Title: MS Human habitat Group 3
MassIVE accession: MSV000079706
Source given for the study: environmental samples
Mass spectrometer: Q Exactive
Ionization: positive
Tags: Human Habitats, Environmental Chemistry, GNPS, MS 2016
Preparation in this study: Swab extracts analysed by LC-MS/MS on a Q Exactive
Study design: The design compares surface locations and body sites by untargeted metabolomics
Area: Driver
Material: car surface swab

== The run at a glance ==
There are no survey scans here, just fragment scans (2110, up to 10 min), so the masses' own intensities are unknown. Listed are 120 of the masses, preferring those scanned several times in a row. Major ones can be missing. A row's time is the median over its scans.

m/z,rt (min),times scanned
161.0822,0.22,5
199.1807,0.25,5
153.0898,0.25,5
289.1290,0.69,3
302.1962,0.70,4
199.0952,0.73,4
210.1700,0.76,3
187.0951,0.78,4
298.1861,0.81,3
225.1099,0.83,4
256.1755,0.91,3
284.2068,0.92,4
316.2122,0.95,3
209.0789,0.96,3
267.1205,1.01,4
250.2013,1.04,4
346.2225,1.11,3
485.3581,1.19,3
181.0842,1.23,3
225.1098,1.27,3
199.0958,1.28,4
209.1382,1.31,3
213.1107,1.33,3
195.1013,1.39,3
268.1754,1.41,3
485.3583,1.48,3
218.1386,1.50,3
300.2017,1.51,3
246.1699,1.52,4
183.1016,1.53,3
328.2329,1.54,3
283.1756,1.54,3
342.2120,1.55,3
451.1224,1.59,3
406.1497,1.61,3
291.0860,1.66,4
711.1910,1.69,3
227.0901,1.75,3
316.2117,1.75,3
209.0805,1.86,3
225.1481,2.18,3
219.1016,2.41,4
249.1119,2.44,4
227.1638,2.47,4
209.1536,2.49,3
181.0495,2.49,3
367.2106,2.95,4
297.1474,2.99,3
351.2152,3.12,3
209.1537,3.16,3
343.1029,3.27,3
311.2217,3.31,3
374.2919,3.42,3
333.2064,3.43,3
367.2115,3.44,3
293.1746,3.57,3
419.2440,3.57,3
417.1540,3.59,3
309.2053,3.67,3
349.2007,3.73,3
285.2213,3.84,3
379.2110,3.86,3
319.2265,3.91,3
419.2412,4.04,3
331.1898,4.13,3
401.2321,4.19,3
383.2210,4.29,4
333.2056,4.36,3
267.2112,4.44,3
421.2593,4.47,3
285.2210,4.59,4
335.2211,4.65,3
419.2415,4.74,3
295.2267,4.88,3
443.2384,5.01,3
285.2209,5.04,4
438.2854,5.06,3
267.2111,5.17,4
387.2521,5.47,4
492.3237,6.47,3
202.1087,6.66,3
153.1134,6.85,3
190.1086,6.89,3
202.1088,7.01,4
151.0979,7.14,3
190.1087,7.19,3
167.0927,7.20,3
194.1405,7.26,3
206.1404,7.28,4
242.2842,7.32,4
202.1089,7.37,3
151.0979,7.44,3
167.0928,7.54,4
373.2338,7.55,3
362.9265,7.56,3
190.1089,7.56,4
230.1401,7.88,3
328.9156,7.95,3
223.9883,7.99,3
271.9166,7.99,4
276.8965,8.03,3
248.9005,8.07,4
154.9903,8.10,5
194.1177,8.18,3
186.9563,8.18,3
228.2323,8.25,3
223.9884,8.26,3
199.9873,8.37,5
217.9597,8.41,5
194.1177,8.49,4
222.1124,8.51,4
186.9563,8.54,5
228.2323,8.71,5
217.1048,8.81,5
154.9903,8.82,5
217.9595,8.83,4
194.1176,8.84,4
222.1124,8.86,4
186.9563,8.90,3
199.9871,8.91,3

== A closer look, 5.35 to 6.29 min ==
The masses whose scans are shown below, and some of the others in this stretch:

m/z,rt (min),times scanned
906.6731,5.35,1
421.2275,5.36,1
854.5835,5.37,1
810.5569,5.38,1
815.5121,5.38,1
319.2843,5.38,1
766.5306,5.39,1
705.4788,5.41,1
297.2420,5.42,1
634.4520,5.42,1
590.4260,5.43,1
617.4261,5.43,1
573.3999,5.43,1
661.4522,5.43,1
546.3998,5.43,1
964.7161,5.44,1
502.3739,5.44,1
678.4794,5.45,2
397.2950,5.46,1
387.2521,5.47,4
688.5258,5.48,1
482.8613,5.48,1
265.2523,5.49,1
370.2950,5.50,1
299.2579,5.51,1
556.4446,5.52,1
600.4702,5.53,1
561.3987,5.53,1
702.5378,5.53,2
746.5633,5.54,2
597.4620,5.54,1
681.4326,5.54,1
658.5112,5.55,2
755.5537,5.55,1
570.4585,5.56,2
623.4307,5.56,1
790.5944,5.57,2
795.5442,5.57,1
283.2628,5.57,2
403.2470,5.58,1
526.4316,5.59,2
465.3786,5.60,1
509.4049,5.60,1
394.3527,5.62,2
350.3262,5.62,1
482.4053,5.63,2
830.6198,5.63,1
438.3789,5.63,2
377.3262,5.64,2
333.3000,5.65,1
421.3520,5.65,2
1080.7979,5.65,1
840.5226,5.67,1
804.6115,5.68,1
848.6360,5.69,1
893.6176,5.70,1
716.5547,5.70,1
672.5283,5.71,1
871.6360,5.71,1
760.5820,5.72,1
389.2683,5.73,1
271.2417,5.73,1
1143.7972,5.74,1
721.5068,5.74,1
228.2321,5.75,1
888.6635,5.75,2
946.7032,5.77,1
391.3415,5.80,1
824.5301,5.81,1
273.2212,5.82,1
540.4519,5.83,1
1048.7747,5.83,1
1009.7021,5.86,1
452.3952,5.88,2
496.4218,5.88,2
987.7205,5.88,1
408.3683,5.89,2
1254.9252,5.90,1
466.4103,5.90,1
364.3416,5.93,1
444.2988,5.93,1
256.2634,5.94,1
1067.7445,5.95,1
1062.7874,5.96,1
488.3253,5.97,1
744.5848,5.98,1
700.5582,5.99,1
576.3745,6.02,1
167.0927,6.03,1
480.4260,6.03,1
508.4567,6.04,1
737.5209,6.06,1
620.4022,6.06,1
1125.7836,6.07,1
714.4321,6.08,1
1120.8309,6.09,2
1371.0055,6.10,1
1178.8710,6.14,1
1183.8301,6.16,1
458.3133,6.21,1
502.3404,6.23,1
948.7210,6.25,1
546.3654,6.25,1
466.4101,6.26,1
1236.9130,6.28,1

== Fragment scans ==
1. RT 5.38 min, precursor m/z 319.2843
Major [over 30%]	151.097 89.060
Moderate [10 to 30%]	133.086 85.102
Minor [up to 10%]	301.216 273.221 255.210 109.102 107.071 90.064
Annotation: [M+H]+ of C18H38O4; probably Triethylene Glycol Monododecyl Ether, CCCCCCCCCCCCOCCOCCOCCO or a near isomer. Estimated probability 0.77. Class: Organooxygen compounds.

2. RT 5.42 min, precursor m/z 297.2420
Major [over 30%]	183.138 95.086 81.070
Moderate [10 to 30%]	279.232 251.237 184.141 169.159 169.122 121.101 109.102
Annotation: Assigned ions: 183.138 C11H19O2+, 95.086 C7H11+, 81.070 C6H9+. Composition C18H33O3+; not identified further. Estimated probability 1.00.

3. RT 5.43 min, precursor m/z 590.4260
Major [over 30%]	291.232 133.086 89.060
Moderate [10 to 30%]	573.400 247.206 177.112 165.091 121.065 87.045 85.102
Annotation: Mass differences fit NH3 to 573.400. Fragments: 291.232 C19H31O2+, 121.065 C8H9O+. [M+NH4]+ of C31H56O9; a weak lead is CCCCCCCCCc1ccc(OCCOCCOCCOCCOCCOCCOCCOCCO)cc1 or something close to it. Estimated probability 0.52. Class: Phenol ethers.
Ranked candidates for C31H56O9 [M+NH4]+: CCCCCCCCCc1ccc(OCCOCCOCCOCCOCCOCCOCCOCCO)cc1 0.30; CCCCCCC(C)(C)c1ccc(OCCOCCOCCOCCOCCOCCOCCOCCO)cc1 0.20; none of these 0.50

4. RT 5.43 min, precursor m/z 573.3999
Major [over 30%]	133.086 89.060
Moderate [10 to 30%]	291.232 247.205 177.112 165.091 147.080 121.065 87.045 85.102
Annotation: Appears at about the same time as scan 3, and the two masses fit one molecule, C31H56O9, as [M+NH4]+ there and [M+H]+ here. That would make the ion C31H57O9+.

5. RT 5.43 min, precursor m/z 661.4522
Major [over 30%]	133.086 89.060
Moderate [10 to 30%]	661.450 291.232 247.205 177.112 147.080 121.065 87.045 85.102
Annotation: Fragments: 291.232 C19H31O2+, 133.086 C6H13O3+, 89.060 C4H9O2+, 87.045 C4H7O2+. [M+H]+ of C35H64O11; a weak lead is CCCCCCCCCc1ccc(OCCOCCOCCOCCOCCOCCOCCOCCOCCOCCO)cc1 or something close to it. Estimated probability 0.52. Class: Phenol ethers.
Ranked candidates for C35H64O11 [M+H]+: CCCCCCCCCc1ccc(OCCOCCOCCOCCOCCOCCOCCOCCOCCOCCO)cc1 0.28; CC(C)C(C)CC(C)(C)c1ccc(OCCOCCOCCOCCOCCOCCOCCOCCOCCOCCO)cc1 0.07; CCCCCCC(C)(C)c1ccc(OCCOCCOCCOCCOCCOCCOCCOCCOCCOCCO)cc1 0.03; CCC(C)CCC(CC)c1ccc(OCCOCCOCCOCCOCCOCCOCCOCCOCCOCCO)cc1 0.03; CC(C)CCCCCCc1ccc(OCCOCCOCCOCCOCCOCCOCCOCCOCCOCCO)cc1 0.03; none of these 0.56

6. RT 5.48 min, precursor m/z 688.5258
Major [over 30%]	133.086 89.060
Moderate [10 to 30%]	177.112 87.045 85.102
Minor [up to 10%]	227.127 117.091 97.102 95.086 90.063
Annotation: By mass alone: 133.086 C6H13O3+, 117.091 C6H13O2+, 89.060 C4H9O2+, 87.045 C4H7O2+, 85.102 C6H13+. No confident formula. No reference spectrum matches.

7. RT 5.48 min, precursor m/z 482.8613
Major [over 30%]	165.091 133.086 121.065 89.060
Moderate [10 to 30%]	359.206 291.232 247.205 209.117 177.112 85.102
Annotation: By mass alone: 133.086 C6H13O3+, 121.065 C8H9O+, 89.060 C4H9O2+, 85.102 C6H13+. No confident formula. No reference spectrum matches.

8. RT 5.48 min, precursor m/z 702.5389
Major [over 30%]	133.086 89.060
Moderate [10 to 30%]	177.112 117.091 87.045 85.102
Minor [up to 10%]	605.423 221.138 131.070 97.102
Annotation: Peaks explained: 133.086 C6H13O3+, 89.060 C4H9O2+, 85.102 C6H13+. C35H76NO12+; most likely C35H72O12 as [M+NH4]+. No structure assigned. Estimated probability 0.79.
Ranked candidates for C35H72O12 [M+NH4]+: CCCCCCCCCCCCCOCCOCCOCCOCCOCCOCCOCCOCCOCCOCCOCCO 0.47; CC(C)CCCCCCCCCCOCCOCCOCCOCCOCCOCCOCCOCCOCCOCCOCCO 0.04; none of these 0.49

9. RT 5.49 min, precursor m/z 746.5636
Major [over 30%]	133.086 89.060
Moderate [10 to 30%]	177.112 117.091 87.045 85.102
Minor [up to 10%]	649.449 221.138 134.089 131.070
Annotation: Fragments: 133.086 C6H13O3+, 89.060 C4H9O2+. [M+NH4]+ of C37H76O13; a weak lead is CCCCCCCCCCCCCOCCOCCOCCOCCOCCOCCOCCOCCOCCOCCOCCOCCO or something close to it. Estimated probability 0.51.
Ranked candidates for C37H76O13 [M+NH4]+: CCCCCCCCCCCCCOCCOCCOCCOCCOCCOCCOCCOCCOCCOCCOCCOCCO 0.37; CC(C)CCCCCCCCCCOCCOCCOCCOCCOCCOCCOCCOCCOCCOCCOCCOCCO 0.04; none of these 0.59

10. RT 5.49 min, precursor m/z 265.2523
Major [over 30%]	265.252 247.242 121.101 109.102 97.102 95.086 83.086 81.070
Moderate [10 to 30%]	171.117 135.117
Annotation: Assigned product ions: 247.242 C18H31+, 95.086 C7H11+, 83.086 C6H11+, 81.070 C6H9+. Composition C18H33O+; not identified further. Estimated probability 1.00. Class: Fatty Acyls.

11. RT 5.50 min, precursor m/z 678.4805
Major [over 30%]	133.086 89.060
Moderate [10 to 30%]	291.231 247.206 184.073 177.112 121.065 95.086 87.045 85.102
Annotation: Appears at about the same time as scan 5, and together they fit one molecule, C35H64O11, as [M+H]+ there and [M+NH4]+ here. Assigned product ions: 291.231 C19H31O2+, 177.112 C8H17O4+, 133.086 C6H13O3+, 89.060 C4H9O2+, 87.045 C4H7O2+, 85.102 C6H13+. [M+NH4]+ of C35H64O11; a weak lead is CCCCCCCCCc1ccc(OCCOCCOCCOCCOCCOCCOCCOCCOCCOCCO)cc1 or something close to it. Estimated probability 0.52.
Ranked candidates for C35H64O11 [M+NH4]+: CCCCCCCCCc1ccc(OCCOCCOCCOCCOCCOCCOCCOCCOCCOCCO)cc1 0.17; CCCCCCC(C)(C)c1ccc(OCCOCCOCCOCCOCCOCCOCCOCCOCCOCCO)cc1 0.14; CC(C)CC(C)CC(C)c1ccc(OCCOCCOCCOCCOCCOCCOCCOCCOCCOCCO)cc1 0.06; none of these 0.63

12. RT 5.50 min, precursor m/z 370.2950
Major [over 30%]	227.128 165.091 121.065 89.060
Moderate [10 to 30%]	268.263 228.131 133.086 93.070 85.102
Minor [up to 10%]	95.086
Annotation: Fragment formulas: 227.128 C12H19O4+, 165.091 C10H13O2+, 121.065 C8H9O+, 85.102 C6H13+. C21H40NO4+; most likely C21H36O4 as [M+NH4]+. No structure assigned. Estimated probability 0.95. Class: Phenol ethers.
Ranked candidates for C21H36O4 [M+NH4]+: CCCCCCC(C)(C)c1ccc(OCCOCCOCCO)cc1 0.29; none of these 0.71

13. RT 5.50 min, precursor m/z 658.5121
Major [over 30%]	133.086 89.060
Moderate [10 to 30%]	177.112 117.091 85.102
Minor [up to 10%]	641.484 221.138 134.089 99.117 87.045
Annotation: Peaks explained: 177.112 C8H17O4+, 133.086 C6H13O3+, 89.060 C4H9O2+, 85.102 C6H13+. [M+NH4]+ of C33H68O11; a weak lead is C13-Alcohol-10-ethoxylate, CCCCCCCCCCCCCOCCOCCOCCOCCOCCOCCOCCOCCOCCOCCO or something close to it. Estimated probability 0.52. Class: Organooxygen compounds.
Ranked candidates for C33H68O11 [M+NH4]+: C13-Alcohol-10-ethoxylate, CCCCCCCCCCCCCOCCOCCOCCOCCOCCOCCOCCOCCOCCOCCO 0.41; CC(C)CCCCCCCCCCOCCOCCOCCOCCOCCOCCOCCOCCOCCOCCO 0.05; none of these 0.54

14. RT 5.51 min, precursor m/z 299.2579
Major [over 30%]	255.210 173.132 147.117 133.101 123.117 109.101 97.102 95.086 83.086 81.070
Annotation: Assigned ions: 133.101 C10H13+, 109.101 C8H13+, 97.102 C7H13+, 95.086 C7H11+, 83.086 C6H11+, 81.070 C6H9+. Composition C18H35O3+; not identified further. Estimated probability 1.00.

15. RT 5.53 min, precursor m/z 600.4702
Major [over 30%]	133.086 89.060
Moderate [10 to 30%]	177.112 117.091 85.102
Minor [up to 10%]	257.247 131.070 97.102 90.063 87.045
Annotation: Assigned product ions: 177.112 C8H17O4+, 133.086 C6H13O3+, 117.091 C6H13O2+, 89.060 C4H9O2+. Formula C30H62O10, ion [M+NH4]+. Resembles Polidocanol (CCCCCCCCCCCCOCCOCCOCCOCCOCCOCCOCCOCCOCCO) but not peak for peak; possibly an isomer. The spectrum does not place double bonds or branches. Belongs to Organic oxygen compounds / Organooxygen compounds.

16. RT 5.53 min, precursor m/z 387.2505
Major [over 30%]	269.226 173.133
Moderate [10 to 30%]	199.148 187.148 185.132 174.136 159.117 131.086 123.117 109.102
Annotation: Fragment formulas: 269.226 C20H29+, 187.148 C14H19+, 173.133 C13H17+, 159.117 C12H15+, 131.086 C10H11+, 123.117 C9H15+. Tentative composition C24H35O4+. Estimated probability 0.79.

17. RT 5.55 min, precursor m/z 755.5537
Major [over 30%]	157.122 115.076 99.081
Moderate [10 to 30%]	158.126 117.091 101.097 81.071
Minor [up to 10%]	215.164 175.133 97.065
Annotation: Assigned product ions: 157.122 C9H17O2+, 117.091 C6H13O2+, 115.076 C6H11O2+, 99.081 C6H11O+. Tentative composition C39H79O13+. Estimated probability 0.58.
Ranked candidates for C39H78O13 [M+H]+: C=CCOCC(C)OCC(C)OCC(C)OCC(C)OCC(C)OCC(C)OCC(C)OCC(C)OCC(C)OCC(C)OCC(C)OCC(C)O (in silico) 0.12; none of these 0.88

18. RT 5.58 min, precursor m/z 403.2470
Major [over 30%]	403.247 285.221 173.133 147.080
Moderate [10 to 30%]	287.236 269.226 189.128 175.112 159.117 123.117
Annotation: Peaks explained: 285.221 C20H29O+, 269.226 C20H29+, 189.128 C13H17O+, 173.133 C13H17+, 147.080 C10H11O+, 123.117 C9H15+. [M+H]+ of C24H34O5; best candidate, uncertain: Gamabufotalin, CC12CCC(O)CC1CCC1C2C(O)CC2(C)C(c3ccc(=O)oc3)CCC12O. Estimated probability 0.58.
Ranked candidates for C24H34O5 [M+H]+: Gamabufotalin, CC12CCC(O)CC1CCC1C2C(O)CC2(C)C(c3ccc(=O)oc3)CCC12O 0.58; Boletinin G, CC(C=O)=CCCC(C)=CCCC(C)=CCCC(C)=CCOC(=O)C=CC(=O)O 0.03; none of these 0.39

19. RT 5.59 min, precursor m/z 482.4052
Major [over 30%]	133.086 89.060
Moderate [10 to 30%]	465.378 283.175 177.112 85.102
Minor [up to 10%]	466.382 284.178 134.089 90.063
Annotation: Assigned ions: 465.378 C25H53O7+, 283.175 C12H27O7+, 85.102 C6H13+. C25H56NO7+; most likely C25H52O7 as [M+NH4]+. No structure assigned. Estimated probability 0.99. Class: Organooxygen compounds.

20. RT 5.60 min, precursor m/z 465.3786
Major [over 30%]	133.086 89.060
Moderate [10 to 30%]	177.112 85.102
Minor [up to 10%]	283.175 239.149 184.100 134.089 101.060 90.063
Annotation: Comes out with scan 19, and together they fit one molecule, C25H52O7, as [M+NH4]+ there and [M+H]+ here. The ion is then C25H53O7+.

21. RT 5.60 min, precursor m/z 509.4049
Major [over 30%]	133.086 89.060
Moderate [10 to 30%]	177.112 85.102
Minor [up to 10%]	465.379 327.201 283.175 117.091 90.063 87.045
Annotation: C27H57O8+; most likely C27H56O8 as [M+H]+. No structure assigned. Estimated probability 0.99. Class: Organooxygen compounds.
Ranked candidates for C27H56O8 [M+H]+: CCCCCCCCCCCCCOCCOCCOCCOCCOCCOCCOCCO 0.13; CC(C)CCCCCCCCCCOCCOCCOCCOCCOCCOCCOCCO 0.09; none of these 0.78

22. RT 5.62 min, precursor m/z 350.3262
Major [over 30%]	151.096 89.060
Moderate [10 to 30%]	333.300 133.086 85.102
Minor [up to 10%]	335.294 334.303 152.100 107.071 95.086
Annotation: Mass differences fit NH3 to 333.300. Peaks explained: 151.096 C6H15O4+, 85.102 C6H13+. [M+NH4]+ of C19H40O4; a weak lead is 2-[2-(2-tridecoxyethoxy)ethoxy]ethanol, CCCCCCCCCCCCCOCCOCCOCCO or something close to it. Estimated probability 0.56. Class: Organooxygen compounds.

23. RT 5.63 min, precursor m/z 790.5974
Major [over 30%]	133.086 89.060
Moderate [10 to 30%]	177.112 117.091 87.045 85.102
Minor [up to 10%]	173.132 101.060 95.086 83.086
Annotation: By mass alone: 133.086 C6H13O3+, 117.091 C6H13O2+, 89.060 C4H9O2+, 87.045 C4H7O2+, 85.102 C6H13+. No confident formula. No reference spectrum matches.

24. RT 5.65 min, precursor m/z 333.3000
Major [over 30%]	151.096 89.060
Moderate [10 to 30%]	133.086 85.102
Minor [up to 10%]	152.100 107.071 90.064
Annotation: Appears at about the same time as scan 22, and the two masses fit one molecule, C19H40O4, as [M+NH4]+ there and [M+H]+ here. That would make the ion C19H41O4+.

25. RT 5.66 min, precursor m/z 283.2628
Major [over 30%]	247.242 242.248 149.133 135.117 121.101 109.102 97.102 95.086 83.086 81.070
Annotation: Peaks explained: 97.102 C7H13+, 95.086 C7H11+, 83.086 C6H11+. C18H34O2, [M+H]+: FA 18:1 or an isomer (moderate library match). (fatty acid)

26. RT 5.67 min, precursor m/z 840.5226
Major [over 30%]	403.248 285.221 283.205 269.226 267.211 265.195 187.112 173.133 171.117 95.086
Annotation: By mass alone: 173.133 C13H17+, 171.117 C13H15+, 95.086 C7H11+. No confident formula. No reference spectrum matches.

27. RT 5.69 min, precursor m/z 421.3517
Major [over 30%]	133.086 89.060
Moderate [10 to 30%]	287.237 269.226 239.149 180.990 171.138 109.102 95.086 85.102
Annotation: C23H49O6+; most likely C23H48O6 as [M+H]+. No structure assigned. Estimated probability 0.90. Class: Organooxygen compounds. A better scan would help confirm this.
Ranked candidates for C23H48O6 [M+H]+: 2-[2-[2-[2-(2-tridecoxyethoxy)ethoxy]ethoxy]ethoxy]ethanol, CCCCCCCCCCCCCOCCOCCOCCOCCOCCO 0.28; none of these 0.72

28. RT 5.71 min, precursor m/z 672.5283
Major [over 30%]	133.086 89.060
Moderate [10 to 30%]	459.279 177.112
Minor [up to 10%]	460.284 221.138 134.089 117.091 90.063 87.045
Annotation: Fragments: 459.279 C20H43O11+, 177.112 C8H17O4+, 133.086 C6H13O3+, 89.060 C4H9O2+. C34H74NO11+; most likely C34H70O11 as [M+NH4]+. No structure assigned. Estimated probability 0.92. Class: Organooxygen compounds.
Ranked candidates for C34H70O11 [M+NH4]+: CCCCCCCCCCCCCCOCCOCCOCCOCCOCCOCCOCCOCCOCCOCCO 0.28; CCCCCCCCCCCCC(C)OCCOCCOCCOCCOCCOCCOCCOCCOCCOCCO (in silico) 0.05; none of these 0.67

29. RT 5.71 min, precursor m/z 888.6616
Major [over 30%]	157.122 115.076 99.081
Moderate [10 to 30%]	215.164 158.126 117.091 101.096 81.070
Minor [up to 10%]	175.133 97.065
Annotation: By mass alone: 157.122 C9H17O2+, 117.091 C6H13O2+, 115.076 C6H11O2+, 99.081 C6H11O+, 81.070 C6H9+. No confident formula. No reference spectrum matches.

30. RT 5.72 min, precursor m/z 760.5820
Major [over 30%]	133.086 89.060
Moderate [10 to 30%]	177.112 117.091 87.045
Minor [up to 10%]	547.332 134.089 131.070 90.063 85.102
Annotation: C38H82NO13+; most likely C38H78O13 as [M+NH4]+. No structure assigned. Estimated probability 0.97. Class: Organooxygen compounds.

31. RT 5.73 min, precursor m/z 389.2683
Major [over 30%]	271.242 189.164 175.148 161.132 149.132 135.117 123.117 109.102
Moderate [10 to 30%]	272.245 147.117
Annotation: Fragment formulas: 271.242 C20H31+, 189.164 C14H21+, 123.117 C9H15+. Composition C24H37O4+; not identified further. Estimated probability 1.00. Class: Prenol lipids.

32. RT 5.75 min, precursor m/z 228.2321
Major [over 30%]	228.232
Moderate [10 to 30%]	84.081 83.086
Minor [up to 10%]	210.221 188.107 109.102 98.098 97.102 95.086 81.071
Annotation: Assigned product ions: 97.102 C7H13+, 84.081 C5H10N+, 83.086 C6H11+. C14H30NO+; most likely C14H29NO as [M+H]+. No structure assigned. Estimated probability 0.98.
Ranked candidates for C14H29NO [M+H]+: N-tetradecylidenehydroxylamine, CCCCCCCCCCCCCC=NO 0.19; none of these 0.81

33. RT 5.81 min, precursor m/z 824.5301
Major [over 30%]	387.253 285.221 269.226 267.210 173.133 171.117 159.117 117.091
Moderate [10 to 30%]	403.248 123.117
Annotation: By mass alone: 173.133 C13H17+, 171.117 C13H15+, 159.117 C12H15+, 123.117 C9H15+, 117.091 C6H13O2+. No confident formula. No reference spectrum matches.

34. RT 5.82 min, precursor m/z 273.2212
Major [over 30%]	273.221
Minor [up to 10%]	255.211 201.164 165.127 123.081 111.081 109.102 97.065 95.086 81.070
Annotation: Assigned ions: 201.164 C15H21+, 165.127 C11H17O+, 97.065 C6H9O+. C19H29O+; most likely C19H28O as [M+H]+. No structure assigned. Estimated probability 0.91.

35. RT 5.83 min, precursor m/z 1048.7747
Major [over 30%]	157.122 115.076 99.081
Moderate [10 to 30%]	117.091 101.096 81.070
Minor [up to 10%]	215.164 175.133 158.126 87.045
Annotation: By mass alone: 157.122 C9H17O2+, 117.091 C6H13O2+, 115.076 C6H11O2+, 101.096 C6H13O+, 99.081 C6H11O+. No confident formula. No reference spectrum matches.

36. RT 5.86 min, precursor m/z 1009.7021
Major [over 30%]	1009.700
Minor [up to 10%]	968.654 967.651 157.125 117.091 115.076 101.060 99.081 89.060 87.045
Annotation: By mass alone: 117.091 C6H13O2+, 115.076 C6H11O2+, 101.060 C5H9O2+, 99.081 C6H11O+, 89.060 C4H9O2+. No confident formula. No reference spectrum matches.

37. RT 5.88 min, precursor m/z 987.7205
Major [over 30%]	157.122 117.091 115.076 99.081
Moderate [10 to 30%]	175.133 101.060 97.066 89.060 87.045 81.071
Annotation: By mass alone: 157.122 C9H17O2+, 117.091 C6H13O2+, 115.076 C6H11O2+, 99.081 C6H11O+, 81.071 C6H9+. No confident formula. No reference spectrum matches.

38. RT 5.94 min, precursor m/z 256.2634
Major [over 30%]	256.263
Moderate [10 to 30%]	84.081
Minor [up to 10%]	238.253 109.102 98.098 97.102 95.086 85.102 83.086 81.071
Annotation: Assigned product ions: 238.253 C16H32N+, 97.102 C7H13+, 84.081 C5H10N+, 83.086 C6H11+. C16H34NO+; most likely C16H33NO as [M+H]+. No structure assigned. Estimated probability 0.93.

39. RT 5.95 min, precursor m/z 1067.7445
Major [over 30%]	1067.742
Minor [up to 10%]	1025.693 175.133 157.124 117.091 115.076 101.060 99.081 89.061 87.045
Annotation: Tentative composition C52H108NO20+. The selected precursor is its M+1 isotope peak. Estimated probability 0.62.

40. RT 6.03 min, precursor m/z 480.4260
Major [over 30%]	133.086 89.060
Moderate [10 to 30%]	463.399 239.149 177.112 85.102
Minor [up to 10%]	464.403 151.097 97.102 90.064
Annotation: Assigned product ions: 463.399 C26H55O6+, 239.149 C10H23O6+, 97.102 C7H13+, 85.102 C6H13+. C26H58NO6+; most likely C26H54O6 as [M+NH4]+. No structure assigned. Estimated probability 0.96. Class: Organooxygen compounds.
Ranked candidates for C26H54O6 [M+NH4]+: 2-[2-[2-[2-(2-hexadecoxyethoxy)ethoxy]ethoxy]ethoxy]ethanol, CCCCCCCCCCCCCCCCOCCOCCOCCOCCOCCO 0.48; none of these 0.52

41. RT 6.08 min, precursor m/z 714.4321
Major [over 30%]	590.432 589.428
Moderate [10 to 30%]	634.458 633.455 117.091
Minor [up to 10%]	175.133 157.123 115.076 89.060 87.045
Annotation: By mass alone: 157.123 C9H17O2+, 117.091 C6H13O2+, 115.076 C6H11O2+, 89.060 C4H9O2+, 87.045 C4H7O2+. Tentative formulas, best first: C37H65NO10P+, score 0.14. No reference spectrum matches.

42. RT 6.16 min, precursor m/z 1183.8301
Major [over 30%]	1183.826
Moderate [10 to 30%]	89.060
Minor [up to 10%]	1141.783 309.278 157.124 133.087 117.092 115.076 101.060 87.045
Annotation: Mass differences fit C3H6 to 1141.783. By mass alone: 133.087 C6H13O3+, 117.092 C6H13O2+, 115.076 C6H11O2+, 89.060 C4H9O2+, 87.045 C4H7O2+. No confident formula. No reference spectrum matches.

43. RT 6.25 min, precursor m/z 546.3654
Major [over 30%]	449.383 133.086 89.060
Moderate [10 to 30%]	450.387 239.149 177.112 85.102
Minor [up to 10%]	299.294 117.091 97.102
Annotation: Assigned ions: 449.383 C25H53O6+, 239.149 C10H23O6+, 177.112 C8H17O4+, 133.086 C6H13O3+, 89.060 C4H9O2+, 85.102 C6H13+. C25H56NO9S+; most likely C25H52O9S as [M+NH4]+. No structure assigned. Estimated probability 0.93. Class: Organic sulfuric acids and derivatives.
Ranked candidates for C25H52O9S [M+NH4]+: CCCCCCCCCCCCCCCOCCOCCOCCOCCOCCOS(=O)(=O)O 0.47; none of these 0.53

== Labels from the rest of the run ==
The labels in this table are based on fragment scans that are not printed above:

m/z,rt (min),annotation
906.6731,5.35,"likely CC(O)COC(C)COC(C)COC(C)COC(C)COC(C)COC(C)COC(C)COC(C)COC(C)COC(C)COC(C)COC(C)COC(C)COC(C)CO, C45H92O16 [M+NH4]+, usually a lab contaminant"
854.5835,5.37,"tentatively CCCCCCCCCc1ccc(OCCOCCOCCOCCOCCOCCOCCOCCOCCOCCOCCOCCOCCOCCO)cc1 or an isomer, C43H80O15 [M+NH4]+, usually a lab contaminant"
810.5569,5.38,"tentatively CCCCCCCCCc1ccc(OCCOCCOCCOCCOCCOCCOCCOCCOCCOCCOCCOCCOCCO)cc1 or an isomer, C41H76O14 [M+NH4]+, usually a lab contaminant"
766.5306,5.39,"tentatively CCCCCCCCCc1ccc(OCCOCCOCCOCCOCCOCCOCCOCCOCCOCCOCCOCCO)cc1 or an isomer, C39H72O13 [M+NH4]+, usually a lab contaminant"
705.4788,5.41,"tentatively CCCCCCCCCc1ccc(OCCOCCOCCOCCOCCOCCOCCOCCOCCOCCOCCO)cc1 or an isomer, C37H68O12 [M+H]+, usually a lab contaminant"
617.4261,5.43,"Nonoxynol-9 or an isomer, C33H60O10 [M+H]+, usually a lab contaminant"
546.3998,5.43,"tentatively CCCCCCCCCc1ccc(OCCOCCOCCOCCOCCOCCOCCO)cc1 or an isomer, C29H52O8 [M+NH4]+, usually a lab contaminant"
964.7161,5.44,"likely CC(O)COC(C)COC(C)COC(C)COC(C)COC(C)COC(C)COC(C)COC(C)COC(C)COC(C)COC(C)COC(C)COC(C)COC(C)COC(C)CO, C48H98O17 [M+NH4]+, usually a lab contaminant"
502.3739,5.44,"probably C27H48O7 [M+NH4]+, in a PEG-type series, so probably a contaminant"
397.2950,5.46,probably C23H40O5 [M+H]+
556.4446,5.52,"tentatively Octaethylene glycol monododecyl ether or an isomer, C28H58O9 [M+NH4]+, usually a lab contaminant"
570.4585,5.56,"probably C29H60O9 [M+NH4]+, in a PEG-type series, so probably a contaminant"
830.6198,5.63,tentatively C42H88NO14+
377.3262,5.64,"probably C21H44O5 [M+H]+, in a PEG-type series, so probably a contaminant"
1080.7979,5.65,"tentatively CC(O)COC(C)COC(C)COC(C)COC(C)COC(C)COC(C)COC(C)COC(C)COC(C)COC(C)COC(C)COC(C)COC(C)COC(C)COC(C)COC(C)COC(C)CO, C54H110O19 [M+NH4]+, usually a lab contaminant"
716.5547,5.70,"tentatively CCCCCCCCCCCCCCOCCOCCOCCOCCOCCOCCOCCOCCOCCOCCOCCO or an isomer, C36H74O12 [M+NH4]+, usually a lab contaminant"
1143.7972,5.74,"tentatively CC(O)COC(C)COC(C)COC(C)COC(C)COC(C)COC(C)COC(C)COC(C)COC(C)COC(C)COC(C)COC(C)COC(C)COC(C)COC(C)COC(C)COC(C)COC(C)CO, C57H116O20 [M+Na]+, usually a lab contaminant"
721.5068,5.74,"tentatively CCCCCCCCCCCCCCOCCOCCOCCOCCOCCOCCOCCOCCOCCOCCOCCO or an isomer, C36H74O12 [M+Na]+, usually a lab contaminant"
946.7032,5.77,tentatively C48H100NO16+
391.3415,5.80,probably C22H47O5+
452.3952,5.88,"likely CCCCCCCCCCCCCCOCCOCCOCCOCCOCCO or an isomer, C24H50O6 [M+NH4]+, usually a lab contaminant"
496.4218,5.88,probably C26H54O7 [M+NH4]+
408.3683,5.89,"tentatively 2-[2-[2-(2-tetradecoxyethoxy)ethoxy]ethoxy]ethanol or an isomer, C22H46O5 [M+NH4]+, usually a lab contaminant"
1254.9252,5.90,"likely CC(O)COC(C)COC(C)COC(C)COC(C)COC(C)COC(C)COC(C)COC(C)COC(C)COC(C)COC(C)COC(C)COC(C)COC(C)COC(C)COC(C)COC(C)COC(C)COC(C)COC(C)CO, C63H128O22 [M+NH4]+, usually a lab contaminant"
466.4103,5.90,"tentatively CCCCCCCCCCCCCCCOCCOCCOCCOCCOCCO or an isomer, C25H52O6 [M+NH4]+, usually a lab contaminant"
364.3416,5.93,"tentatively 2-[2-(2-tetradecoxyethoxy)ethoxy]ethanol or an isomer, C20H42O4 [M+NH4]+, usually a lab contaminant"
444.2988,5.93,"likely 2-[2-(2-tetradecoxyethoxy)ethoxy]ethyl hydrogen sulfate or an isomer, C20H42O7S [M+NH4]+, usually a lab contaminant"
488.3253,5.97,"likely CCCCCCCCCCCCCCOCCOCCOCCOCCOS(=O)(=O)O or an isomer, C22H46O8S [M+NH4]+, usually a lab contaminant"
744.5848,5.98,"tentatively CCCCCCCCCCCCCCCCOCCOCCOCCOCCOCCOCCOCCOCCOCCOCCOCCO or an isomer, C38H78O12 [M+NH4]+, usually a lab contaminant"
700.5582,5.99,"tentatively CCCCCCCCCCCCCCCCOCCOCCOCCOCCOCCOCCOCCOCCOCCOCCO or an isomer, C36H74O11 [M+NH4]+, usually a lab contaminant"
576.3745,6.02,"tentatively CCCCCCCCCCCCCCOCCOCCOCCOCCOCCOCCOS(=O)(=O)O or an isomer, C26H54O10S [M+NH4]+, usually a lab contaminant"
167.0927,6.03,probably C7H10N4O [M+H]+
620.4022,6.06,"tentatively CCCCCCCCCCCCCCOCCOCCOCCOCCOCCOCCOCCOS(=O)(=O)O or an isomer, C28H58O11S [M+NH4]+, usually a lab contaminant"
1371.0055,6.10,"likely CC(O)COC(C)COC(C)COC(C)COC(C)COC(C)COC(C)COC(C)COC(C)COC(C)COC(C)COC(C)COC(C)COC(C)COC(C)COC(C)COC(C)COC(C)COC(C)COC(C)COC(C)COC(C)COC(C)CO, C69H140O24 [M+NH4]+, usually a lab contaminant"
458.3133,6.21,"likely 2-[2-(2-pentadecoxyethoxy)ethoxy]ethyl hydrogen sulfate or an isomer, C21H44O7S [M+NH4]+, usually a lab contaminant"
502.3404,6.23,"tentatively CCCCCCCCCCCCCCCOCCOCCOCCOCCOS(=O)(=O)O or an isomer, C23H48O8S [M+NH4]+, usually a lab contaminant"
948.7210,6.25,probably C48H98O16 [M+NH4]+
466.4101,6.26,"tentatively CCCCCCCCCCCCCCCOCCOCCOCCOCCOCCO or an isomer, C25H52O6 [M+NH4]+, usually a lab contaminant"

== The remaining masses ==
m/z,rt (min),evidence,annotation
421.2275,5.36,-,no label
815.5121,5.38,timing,"probably [M+Na]+ of the molecule that gives 810.5569 (C41H76O14), usually a lab contaminant"
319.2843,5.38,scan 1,"likely Triethylene Glycol Monododecyl Ether or an isomer, C18H38O4 [M+H]+, usually a lab contaminant"
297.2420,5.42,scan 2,C18H33O3+
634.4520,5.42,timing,"probably [M+NH4]+ of the molecule that gives 617.4261 (Nonoxynol-9 or an isomer), usually a lab contaminant"
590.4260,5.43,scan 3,"tentatively CCCCCCCCCc1ccc(OCCOCCOCCOCCOCCOCCOCCOCCO)cc1 or an isomer, C31H56O9 [M+NH4]+, usually a lab contaminant"
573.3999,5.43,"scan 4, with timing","probably [M+H]+ of the molecule that gives 590.4260 (tentatively CCCCCCCCCc1ccc(OCCOCCOCCOCCOCCOCCOCCOCCO)cc1 or an isomer), usually a lab contaminant"
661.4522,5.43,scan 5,"tentatively CCCCCCCCCc1ccc(OCCOCCOCCOCCOCCOCCOCCOCCOCCOCCO)cc1 or an isomer, C35H64O11 [M+H]+, usually a lab contaminant"
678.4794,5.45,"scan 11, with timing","probably [M+NH4]+ of the molecule that gives 661.4522 (C35H64O11), usually a lab contaminant"
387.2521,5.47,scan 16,tentatively C24H35O4+
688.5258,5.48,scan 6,no label
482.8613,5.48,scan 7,no label
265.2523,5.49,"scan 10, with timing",probably [M+H-H2O]+ of the molecule that gives 283.2628 (tentatively FA 18:1 or an isomer)
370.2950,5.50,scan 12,"probably C21H36O4 [M+NH4]+, in a PEG-type series, so probably a contaminant"
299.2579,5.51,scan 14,C18H35O3+
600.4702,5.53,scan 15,"tentatively Polidocanol or an isomer, C30H62O10 [M+NH4]+, usually a lab contaminant"
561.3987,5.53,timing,"probably [M+Na]+ of the molecule that gives 556.4446 (tentatively Octaethylene glycol monododecyl ether or an isomer), usually a lab contaminant"
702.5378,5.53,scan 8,probably C35H72O12 [M+NH4]+
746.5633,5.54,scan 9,"tentatively CCCCCCCCCCCCCOCCOCCOCCOCCOCCOCCOCCOCCOCCOCCOCCOCCO or an isomer, C37H76O13 [M+NH4]+, usually a lab contaminant"
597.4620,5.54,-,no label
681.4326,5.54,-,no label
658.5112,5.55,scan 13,"tentatively C13-Alcohol-10-ethoxylate or an isomer, C33H68O11 [M+NH4]+, usually a lab contaminant"
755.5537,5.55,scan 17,tentatively C39H79O13+
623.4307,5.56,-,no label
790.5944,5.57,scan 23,no label
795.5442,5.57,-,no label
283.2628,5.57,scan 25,"tentatively FA 18:1 or an isomer, C18H34O2 [M+H]+"
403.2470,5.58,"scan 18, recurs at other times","tentatively Gamabufotalin, C24H34O5 [M+H]+ (perhaps background, or a peak's tail)"
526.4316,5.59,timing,"probably [M+NH4]+ of the molecule that gives 509.4049 (C27H56O8), in a PEG-type series, so probably a contaminant"
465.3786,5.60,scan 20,"probably C25H52O7 [M+H]+, in a PEG-type series, so probably a contaminant"
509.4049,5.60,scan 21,"probably C27H56O8 [M+H]+, in a PEG-type series, so probably a contaminant"
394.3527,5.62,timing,"probably [M+NH4]+ of the molecule that gives 377.3262 (C21H44O5), in a PEG-type series, so probably a contaminant"
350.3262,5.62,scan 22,"tentatively 2-[2-(2-tridecoxyethoxy)ethoxy]ethanol or an isomer, C19H40O4 [M+NH4]+, usually a lab contaminant"
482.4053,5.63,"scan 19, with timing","probably [M+NH4]+ of the molecule that gives 465.3786 (C25H52O7), in a PEG-type series, so probably a contaminant"
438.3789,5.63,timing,"probably [M+NH4]+ of the molecule that gives 421.3520 (C23H48O6), in a PEG-type series, so probably a contaminant"
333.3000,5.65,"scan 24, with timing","probably [M+H]+ of the molecule that gives 350.3262 (tentatively 2-[2-(2-tridecoxyethoxy)ethoxy]ethanol or an isomer), usually a lab contaminant"
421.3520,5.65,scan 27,"probably C23H48O6 [M+H]+, in a PEG-type series, so probably a contaminant"
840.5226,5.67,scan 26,no label
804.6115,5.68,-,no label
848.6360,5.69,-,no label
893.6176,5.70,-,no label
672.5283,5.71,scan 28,probably C34H70O11 [M+NH4]+
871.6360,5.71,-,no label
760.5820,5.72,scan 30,probably C38H78O13 [M+NH4]+
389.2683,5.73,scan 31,C24H37O4+
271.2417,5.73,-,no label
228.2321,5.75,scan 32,probably C14H29NO [M+H]+
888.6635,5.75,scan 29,no label
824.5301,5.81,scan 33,no label
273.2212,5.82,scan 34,probably C19H28O [M+H]+
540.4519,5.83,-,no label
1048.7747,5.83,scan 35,no label
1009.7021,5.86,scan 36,no label
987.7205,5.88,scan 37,no label
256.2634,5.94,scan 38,probably C16H33NO [M+H]+
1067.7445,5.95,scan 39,perhaps an isotope peak of C52H108NO20+
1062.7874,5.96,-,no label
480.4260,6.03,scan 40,probably C26H54O6 [M+NH4]+
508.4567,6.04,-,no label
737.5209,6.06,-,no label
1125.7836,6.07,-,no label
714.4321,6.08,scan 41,no label
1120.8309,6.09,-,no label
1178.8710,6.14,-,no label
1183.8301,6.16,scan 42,no label
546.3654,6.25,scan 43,probably C25H52O9S [M+NH4]+
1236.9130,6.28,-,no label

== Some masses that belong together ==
- At 5.38 min, 2 masses probably come from one molecule, tentatively CCCCCCCCCc1ccc(OCCOCCOCCOCCOCCOCCOCCOCCOCCOCCOCCOCCOCCO)cc1 or an isomer (C41H76O14), usually a lab contaminant: 810.5569 [M+NH4]+ and 815.5121 [M+Na]+.
- At 5.43 min, 2 masses probably come from one molecule, tentatively CCCCCCCCCc1ccc(OCCOCCOCCOCCOCCOCCOCCOCCO)cc1 or an isomer (C31H56O9), usually a lab contaminant: 590.4260 [M+NH4]+ and 573.3999 [M+H]+.
- At 5.43 min, 2 masses probably come from one molecule, Nonoxynol-9 or an isomer (C33H60O10), usually a lab contaminant: 617.4261 [M+H]+ and 634.4520 [M+NH4]+.
- At 5.43 min, 2 masses probably come from one molecule, tentatively CCCCCCCCCc1ccc(OCCOCCOCCOCCOCCOCCOCCOCCOCCOCCO)cc1 or an isomer (C35H64O11), usually a lab contaminant: 661.4522 [M+H]+ and 678.4794 [M+NH4]+.
- At 5.52 min, 2 masses probably come from one molecule, tentatively Octaethylene glycol monododecyl ether or an isomer (C28H58O9), usually a lab contaminant: 556.4446 [M+NH4]+ and 561.3987 [M+Na]+.
- At 5.57 min, 2 masses probably come from one molecule, tentatively FA 18:1 or an isomer (C18H34O2): 283.2628 [M+H]+ and 265.2523 [M+H-H2O]+.
- At 5.60 min, 2 masses probably come from one molecule, C25H52O7, in a PEG-type series, so probably a contaminant: 465.3786 [M+H]+ and 482.4053 [M+NH4]+.
- At 5.60 min, 2 masses probably come from one molecule, C27H56O8, in a PEG-type series, so probably a contaminant: 509.4049 [M+H]+ and 526.4316 [M+NH4]+.
- At 5.62 min, 2 masses probably come from one molecule, tentatively 2-[2-(2-tridecoxyethoxy)ethoxy]ethanol or an isomer (C19H40O4), usually a lab contaminant: 350.3262 [M+NH4]+ and 333.3000 [M+H]+.
- At 5.64 min, 2 masses probably come from one molecule, C21H44O5, in a PEG-type series, so probably a contaminant: 377.3262 [M+H]+ and 394.3527 [M+NH4]+.
- At 5.65 min, 2 masses probably come from one molecule, C23H48O6, in a PEG-type series, so probably a contaminant: 421.3520 [M+H]+ and 438.3789 [M+NH4]+.